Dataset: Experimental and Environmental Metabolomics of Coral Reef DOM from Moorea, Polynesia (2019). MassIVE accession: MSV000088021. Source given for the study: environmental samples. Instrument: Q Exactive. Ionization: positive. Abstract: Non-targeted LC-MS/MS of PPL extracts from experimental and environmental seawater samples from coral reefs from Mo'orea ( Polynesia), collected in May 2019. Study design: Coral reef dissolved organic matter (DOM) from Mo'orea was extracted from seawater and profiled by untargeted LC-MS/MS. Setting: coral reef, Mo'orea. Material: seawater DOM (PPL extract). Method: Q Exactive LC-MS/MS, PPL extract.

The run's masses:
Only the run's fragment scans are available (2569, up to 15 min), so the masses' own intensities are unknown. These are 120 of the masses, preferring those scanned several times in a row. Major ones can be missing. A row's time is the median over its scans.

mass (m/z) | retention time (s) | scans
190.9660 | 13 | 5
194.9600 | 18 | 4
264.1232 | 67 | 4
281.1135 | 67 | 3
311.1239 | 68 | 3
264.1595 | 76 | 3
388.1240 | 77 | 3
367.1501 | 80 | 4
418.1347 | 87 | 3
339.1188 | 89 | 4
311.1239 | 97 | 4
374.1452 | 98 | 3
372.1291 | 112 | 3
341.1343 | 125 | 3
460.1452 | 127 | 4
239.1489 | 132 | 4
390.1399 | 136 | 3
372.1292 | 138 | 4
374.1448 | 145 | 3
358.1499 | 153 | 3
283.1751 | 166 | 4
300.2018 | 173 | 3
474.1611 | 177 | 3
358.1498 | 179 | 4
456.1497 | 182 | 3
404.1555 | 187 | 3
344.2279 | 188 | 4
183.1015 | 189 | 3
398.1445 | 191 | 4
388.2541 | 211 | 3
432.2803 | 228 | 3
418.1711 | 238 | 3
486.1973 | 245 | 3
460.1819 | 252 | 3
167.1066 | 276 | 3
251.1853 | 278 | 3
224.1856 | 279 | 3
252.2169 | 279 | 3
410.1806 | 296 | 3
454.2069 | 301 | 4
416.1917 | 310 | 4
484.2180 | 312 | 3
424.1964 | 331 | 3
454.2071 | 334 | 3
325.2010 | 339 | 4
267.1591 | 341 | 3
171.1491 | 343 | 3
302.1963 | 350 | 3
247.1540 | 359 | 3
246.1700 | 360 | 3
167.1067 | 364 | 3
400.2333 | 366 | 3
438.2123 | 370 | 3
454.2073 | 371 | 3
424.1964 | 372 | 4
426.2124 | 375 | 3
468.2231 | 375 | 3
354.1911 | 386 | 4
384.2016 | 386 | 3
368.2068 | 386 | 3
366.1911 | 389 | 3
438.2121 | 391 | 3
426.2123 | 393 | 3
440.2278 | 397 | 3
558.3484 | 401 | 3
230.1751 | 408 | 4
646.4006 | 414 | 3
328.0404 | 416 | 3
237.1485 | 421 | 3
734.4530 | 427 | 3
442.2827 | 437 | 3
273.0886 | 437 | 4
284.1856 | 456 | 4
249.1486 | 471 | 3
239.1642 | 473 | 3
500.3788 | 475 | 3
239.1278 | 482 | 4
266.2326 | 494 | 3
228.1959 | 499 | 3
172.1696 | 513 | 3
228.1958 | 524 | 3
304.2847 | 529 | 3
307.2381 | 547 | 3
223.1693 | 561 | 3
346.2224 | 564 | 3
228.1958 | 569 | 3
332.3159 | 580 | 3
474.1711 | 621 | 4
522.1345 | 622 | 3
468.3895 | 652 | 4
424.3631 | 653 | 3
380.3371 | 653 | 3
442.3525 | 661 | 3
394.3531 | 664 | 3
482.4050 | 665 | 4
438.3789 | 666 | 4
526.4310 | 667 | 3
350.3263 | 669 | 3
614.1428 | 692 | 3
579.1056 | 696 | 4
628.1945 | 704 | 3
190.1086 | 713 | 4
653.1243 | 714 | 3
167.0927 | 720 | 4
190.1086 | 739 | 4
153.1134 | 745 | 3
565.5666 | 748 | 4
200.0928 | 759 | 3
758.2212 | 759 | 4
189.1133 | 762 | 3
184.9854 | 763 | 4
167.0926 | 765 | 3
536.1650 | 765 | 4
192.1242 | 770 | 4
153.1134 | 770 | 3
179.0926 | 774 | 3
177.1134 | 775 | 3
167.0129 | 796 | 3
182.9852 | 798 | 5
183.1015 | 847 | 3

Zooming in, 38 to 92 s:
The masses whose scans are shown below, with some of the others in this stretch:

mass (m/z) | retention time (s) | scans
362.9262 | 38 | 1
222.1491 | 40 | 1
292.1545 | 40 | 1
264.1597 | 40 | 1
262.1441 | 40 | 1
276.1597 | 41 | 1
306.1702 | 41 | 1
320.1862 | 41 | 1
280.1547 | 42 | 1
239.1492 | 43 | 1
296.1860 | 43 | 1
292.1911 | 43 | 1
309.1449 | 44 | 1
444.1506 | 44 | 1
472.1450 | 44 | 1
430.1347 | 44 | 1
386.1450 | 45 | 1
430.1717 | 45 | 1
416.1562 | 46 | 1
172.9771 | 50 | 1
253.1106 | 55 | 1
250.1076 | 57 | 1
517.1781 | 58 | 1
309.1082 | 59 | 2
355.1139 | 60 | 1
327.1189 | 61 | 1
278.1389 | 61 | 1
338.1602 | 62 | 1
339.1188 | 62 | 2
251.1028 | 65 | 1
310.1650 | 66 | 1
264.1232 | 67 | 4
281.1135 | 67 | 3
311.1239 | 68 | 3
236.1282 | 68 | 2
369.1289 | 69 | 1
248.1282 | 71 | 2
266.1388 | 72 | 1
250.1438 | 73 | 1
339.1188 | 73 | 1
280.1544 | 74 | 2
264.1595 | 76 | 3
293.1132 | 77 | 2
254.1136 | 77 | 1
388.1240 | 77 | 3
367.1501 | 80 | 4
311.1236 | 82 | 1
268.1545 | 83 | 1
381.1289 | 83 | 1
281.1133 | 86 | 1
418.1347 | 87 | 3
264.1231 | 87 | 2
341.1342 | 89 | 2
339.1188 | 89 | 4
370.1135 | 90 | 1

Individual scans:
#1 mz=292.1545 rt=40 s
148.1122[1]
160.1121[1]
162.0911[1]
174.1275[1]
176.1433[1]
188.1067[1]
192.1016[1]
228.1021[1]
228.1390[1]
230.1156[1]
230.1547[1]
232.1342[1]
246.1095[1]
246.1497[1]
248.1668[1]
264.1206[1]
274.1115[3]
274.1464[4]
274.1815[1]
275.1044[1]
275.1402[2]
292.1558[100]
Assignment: Mass differences fit CH2O2 to 246.1497, C2H4O2 to 232.1342, CH2O2 + H2O to 228.1390, C5H8O4 to 160.1121. Tentative composition C16H22NO4+. A better scan would help confirm this.

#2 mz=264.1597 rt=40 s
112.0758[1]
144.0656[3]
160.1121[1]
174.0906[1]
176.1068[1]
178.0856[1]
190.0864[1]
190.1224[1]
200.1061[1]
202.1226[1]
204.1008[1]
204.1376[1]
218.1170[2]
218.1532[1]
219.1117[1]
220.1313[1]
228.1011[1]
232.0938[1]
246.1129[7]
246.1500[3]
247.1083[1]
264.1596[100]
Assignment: Mass differences fit H2O to 246.1500, CH2O2 to 218.1532, C2H6O to 218.1170, C2H4O2 to 204.1376. Composition C15H22NO3+; not identified further.

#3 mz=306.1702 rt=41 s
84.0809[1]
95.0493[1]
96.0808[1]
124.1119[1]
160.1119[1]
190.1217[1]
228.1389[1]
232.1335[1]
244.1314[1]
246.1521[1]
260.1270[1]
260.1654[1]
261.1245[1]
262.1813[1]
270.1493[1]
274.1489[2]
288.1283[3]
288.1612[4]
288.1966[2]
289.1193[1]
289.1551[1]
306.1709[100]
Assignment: Mass differences fit 2 H2O to 270.1493, CO2 to 262.1813, CH2O2 to 260.1654, C6H10O4 to 160.1119. Composition C17H24NO4+; not identified further. A better scan would help confirm this.

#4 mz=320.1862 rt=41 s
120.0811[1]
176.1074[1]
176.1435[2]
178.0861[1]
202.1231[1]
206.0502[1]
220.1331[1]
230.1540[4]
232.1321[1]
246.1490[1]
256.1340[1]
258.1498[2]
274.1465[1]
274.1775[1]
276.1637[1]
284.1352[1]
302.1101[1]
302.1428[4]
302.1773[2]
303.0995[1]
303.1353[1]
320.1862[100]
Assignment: Tentative composition C18H26NO4+. Confidence 0.85.

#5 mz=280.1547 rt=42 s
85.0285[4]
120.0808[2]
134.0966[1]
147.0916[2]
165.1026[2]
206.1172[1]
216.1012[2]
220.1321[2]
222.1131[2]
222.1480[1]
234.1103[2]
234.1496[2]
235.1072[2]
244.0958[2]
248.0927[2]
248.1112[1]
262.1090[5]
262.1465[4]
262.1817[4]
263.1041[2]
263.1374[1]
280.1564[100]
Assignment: Mass differences fit CH2O2 to 234.1496, C6H10O4 to 134.0966. Small ions: 147.0916 C9H11N2+, 134.0966 C9H12N+, 120.0808 C8H10N+, 85.0285 C4H5O2+.

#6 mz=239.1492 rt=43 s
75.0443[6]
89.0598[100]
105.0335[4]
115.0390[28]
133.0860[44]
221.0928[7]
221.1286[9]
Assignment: [M+H]+ of C10H22O6, probably pentaethylene glycol, OCCOCCOCCOCCOCCO. Confidence 0.84. Likely class: Organooxygen compounds.
Ranked candidates for C10H22O6 [M+H]+: pentaethylene glycol, OCCOCCOCCOCCOCCO, p=84%; not listed, p=16%

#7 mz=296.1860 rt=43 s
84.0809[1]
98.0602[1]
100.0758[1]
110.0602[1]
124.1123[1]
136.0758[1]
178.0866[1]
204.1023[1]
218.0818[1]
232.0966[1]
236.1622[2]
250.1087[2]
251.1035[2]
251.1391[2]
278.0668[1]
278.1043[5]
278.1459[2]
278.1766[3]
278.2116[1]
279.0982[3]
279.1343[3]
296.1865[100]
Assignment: Mass differences fit H2O to 278.1766. Tentative composition C16H26NO4+.

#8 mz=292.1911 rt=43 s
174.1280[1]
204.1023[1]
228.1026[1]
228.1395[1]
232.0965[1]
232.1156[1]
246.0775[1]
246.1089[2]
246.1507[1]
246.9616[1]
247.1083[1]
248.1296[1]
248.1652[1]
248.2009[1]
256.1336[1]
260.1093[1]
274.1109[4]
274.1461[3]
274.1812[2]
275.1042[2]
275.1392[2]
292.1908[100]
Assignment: Mass differences fit H2O to 274.1812, CO2 to 248.2009. Tentative composition C17H26NO3+.

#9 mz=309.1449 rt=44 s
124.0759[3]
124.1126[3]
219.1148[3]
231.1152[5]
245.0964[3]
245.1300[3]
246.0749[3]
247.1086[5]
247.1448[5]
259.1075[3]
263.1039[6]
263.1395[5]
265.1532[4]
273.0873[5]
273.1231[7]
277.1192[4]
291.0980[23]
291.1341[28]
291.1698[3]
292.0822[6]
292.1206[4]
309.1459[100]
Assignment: Mass differences fit H2O to 291.1341, 2 H2O to 273.1231, CH2O2 to 263.1395, C2H6O to 263.1039. Composition C15H21N2O5+; not identified further. A better scan would help confirm this.

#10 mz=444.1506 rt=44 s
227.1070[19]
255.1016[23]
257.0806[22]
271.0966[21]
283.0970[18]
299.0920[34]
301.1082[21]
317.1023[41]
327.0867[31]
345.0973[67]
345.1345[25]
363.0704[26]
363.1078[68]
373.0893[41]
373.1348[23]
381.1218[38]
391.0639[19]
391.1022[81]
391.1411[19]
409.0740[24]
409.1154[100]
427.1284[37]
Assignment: Likely formula C19H22O11 ([M+NH4]+, ion C19H26NO11+). Confidence 0.97.

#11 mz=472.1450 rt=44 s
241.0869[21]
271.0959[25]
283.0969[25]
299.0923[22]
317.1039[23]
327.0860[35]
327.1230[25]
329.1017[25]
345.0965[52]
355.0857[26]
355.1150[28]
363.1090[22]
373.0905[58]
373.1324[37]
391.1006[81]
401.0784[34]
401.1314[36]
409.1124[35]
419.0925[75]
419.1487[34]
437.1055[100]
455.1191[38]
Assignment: Mass differences fit NH3 to 455.1191. Composition C20H26NO12+; not identified further. Confidence 0.90.

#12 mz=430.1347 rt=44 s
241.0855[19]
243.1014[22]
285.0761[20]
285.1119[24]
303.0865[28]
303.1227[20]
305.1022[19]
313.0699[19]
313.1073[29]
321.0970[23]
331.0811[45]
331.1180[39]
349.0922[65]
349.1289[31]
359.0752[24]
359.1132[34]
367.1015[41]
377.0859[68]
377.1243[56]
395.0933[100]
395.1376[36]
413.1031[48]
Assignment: Likely formula C18H20O11 ([M+NH4]+, ion C18H24NO11+). Confidence 0.94.

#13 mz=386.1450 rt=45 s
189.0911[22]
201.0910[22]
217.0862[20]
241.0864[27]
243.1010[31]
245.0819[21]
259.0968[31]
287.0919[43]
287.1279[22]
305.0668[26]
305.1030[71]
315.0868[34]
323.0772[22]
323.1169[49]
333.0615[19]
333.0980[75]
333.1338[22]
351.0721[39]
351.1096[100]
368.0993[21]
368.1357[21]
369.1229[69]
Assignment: Mass differences fit H2O to 368.1357. Likely formula C17H20O9 ([M+NH4]+, ion C17H24NO9+). Confidence 0.96.

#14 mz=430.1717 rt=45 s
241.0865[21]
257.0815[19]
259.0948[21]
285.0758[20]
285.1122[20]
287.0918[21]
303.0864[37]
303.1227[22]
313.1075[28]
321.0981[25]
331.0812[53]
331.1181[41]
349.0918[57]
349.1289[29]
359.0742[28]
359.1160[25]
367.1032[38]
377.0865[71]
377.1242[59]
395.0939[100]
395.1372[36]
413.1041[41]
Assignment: Likely formula C19H24O10 ([M+NH4]+, ion C19H28NO10+). Confidence 0.96.

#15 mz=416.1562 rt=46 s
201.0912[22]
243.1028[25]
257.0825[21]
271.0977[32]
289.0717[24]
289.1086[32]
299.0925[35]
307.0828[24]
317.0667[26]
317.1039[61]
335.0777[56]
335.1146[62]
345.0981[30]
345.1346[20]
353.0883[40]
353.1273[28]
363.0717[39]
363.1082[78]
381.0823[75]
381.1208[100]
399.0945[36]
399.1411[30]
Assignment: Likely formula C18H22O10 ([M+NH4]+, ion C18H26NO10+).

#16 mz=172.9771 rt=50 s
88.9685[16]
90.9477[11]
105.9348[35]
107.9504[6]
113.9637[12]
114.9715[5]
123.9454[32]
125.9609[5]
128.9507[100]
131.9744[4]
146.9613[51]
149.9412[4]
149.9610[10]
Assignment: Reads as inorganic or metal-containing ion. Confidence 0.80.

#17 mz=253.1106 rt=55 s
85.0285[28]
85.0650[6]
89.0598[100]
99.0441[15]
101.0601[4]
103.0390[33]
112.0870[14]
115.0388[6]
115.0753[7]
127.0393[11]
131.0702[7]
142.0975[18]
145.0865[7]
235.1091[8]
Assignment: Small ions: 142.0975 C6H12N3O+, 131.0702 C6H11O3+, 112.0870 C5H10N3+, 103.0390 C4H7O3+, 89.0598 C4H9O2+. Ranked ion formulas (unconfirmed): C10H21O5S+ 0.16.

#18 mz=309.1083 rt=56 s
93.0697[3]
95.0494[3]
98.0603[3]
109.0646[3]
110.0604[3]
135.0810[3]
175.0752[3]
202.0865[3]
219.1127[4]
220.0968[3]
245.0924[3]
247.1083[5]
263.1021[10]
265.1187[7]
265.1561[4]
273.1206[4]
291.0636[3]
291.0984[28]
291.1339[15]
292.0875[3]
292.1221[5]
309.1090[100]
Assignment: Mass differences fit H2O to 291.0984, CO2 to 265.1187, CH2O2 to 263.1021, CH2O2 + H2O to 245.0924. Likely formula C14H16N2O6 ([M+H]+, ion C14H17N2O6+). Confidence 0.86.

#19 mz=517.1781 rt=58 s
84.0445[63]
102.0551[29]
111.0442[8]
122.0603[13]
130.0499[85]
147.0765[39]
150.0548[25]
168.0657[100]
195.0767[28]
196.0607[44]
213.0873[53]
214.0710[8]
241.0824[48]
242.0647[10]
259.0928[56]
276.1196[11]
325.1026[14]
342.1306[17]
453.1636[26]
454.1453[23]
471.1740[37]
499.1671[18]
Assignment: Mass differences fit H2O to 499.1671, CH2O2 to 471.1740. Tentative composition C20H29N4O12+. Confidence 0.80. Likely class: Carboxylic acids and derivatives.

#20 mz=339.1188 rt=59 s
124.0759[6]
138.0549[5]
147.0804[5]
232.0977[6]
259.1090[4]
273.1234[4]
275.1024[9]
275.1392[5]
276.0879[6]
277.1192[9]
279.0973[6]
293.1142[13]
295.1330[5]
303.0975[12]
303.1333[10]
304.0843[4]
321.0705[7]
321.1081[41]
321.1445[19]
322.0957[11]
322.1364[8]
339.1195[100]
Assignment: Mass differences fit H2O to 321.1081, 2 H2O to 303.0975, CH2O2 to 293.1142, CH2O2 + H2O to 275.1024. Likely formula C15H18N2O7 ([M+H]+, ion C15H19N2O7+). Confidence 0.85.

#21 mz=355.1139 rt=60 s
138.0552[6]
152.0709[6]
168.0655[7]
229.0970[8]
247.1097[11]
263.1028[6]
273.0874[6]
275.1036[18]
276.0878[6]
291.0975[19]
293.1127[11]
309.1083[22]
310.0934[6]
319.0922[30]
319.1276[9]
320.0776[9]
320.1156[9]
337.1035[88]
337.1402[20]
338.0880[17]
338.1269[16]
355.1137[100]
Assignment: Mass differences fit H2O to 337.1035, 2 H2O to 319.0922, CH2O2 to 309.1083, CH2O2 + H2O to 291.0975. Likely formula C15H18N2O8 ([M+H]+, ion C15H19N2O8+). Confidence 0.86.

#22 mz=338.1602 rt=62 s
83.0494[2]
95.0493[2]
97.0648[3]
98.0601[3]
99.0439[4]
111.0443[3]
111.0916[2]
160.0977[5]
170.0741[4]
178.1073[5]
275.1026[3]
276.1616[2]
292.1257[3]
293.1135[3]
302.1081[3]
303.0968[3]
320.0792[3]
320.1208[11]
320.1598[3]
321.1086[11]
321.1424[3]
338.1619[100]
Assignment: Tentative composition C17H24NO6+.

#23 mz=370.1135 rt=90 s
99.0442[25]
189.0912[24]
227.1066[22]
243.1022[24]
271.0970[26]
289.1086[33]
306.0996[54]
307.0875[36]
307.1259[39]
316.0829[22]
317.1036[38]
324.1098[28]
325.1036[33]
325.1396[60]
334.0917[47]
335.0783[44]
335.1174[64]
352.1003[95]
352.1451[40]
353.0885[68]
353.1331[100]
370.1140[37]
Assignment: Mass differences fit 2 H2O to 334.0917, 3 H2O to 316.0829. Tentative composition C16H20NO9+.

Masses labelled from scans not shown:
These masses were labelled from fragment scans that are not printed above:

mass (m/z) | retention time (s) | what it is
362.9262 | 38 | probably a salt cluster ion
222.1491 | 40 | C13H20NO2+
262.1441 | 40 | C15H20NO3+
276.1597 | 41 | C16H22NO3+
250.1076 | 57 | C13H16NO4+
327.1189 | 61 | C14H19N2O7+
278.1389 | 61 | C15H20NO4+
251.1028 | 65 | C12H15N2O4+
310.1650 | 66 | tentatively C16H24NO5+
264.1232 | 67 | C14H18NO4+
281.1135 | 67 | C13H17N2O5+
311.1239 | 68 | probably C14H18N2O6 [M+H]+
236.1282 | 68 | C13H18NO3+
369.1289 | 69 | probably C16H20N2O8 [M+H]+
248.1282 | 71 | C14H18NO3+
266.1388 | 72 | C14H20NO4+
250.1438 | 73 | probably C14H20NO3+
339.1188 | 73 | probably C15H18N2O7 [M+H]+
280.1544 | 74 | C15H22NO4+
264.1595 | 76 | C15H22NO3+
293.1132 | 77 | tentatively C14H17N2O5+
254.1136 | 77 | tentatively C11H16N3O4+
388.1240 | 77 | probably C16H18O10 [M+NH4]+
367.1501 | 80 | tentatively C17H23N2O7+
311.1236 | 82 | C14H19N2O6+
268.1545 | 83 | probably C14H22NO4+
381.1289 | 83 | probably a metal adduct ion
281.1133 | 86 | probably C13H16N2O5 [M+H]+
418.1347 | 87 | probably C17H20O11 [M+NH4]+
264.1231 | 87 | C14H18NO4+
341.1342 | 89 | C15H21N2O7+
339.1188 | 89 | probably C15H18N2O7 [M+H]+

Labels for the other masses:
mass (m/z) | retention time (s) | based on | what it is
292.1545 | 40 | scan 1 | tentatively C16H22NO4+
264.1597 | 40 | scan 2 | probably C15H22NO3+
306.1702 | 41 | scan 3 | probably C17H24NO4+
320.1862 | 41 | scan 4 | tentatively C18H26NO4+
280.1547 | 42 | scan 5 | unknown
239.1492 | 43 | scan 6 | likely pentaethylene glycol, C10H22O6 [M+H]+, usually a lab contaminant
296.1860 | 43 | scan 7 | tentatively C16H26NO4+
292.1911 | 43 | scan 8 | tentatively C17H26NO3+
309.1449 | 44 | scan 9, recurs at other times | probably C15H21N2O5+ (perhaps background, or a peak's tail)
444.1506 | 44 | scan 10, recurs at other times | probably C19H22O11 [M+NH4]+ (perhaps background, or a peak's tail)
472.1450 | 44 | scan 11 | C20H26NO12+
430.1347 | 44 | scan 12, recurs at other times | probably C18H20O11 [M+NH4]+ (perhaps background, or a peak's tail)
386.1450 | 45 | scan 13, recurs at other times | probably C17H20O9 [M+NH4]+ (perhaps background, or a peak's tail)
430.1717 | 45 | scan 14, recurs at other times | probably C19H24O10 [M+NH4]+ (perhaps background, or a peak's tail)
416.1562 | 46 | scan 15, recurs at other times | probably C18H22O10 [M+NH4]+ (perhaps background, or a peak's tail)
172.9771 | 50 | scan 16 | probably an inorganic or metal-containing ion
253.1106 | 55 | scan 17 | unknown
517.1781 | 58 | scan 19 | tentatively C20H29N4O12+
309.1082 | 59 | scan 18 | probably C14H16N2O6 [M+H]+
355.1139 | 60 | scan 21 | probably C15H18N2O8 [M+H]+
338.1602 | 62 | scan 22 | tentatively C17H24NO6+
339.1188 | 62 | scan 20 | probably C15H18N2O7 [M+H]+
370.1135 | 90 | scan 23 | tentatively C16H20NO9+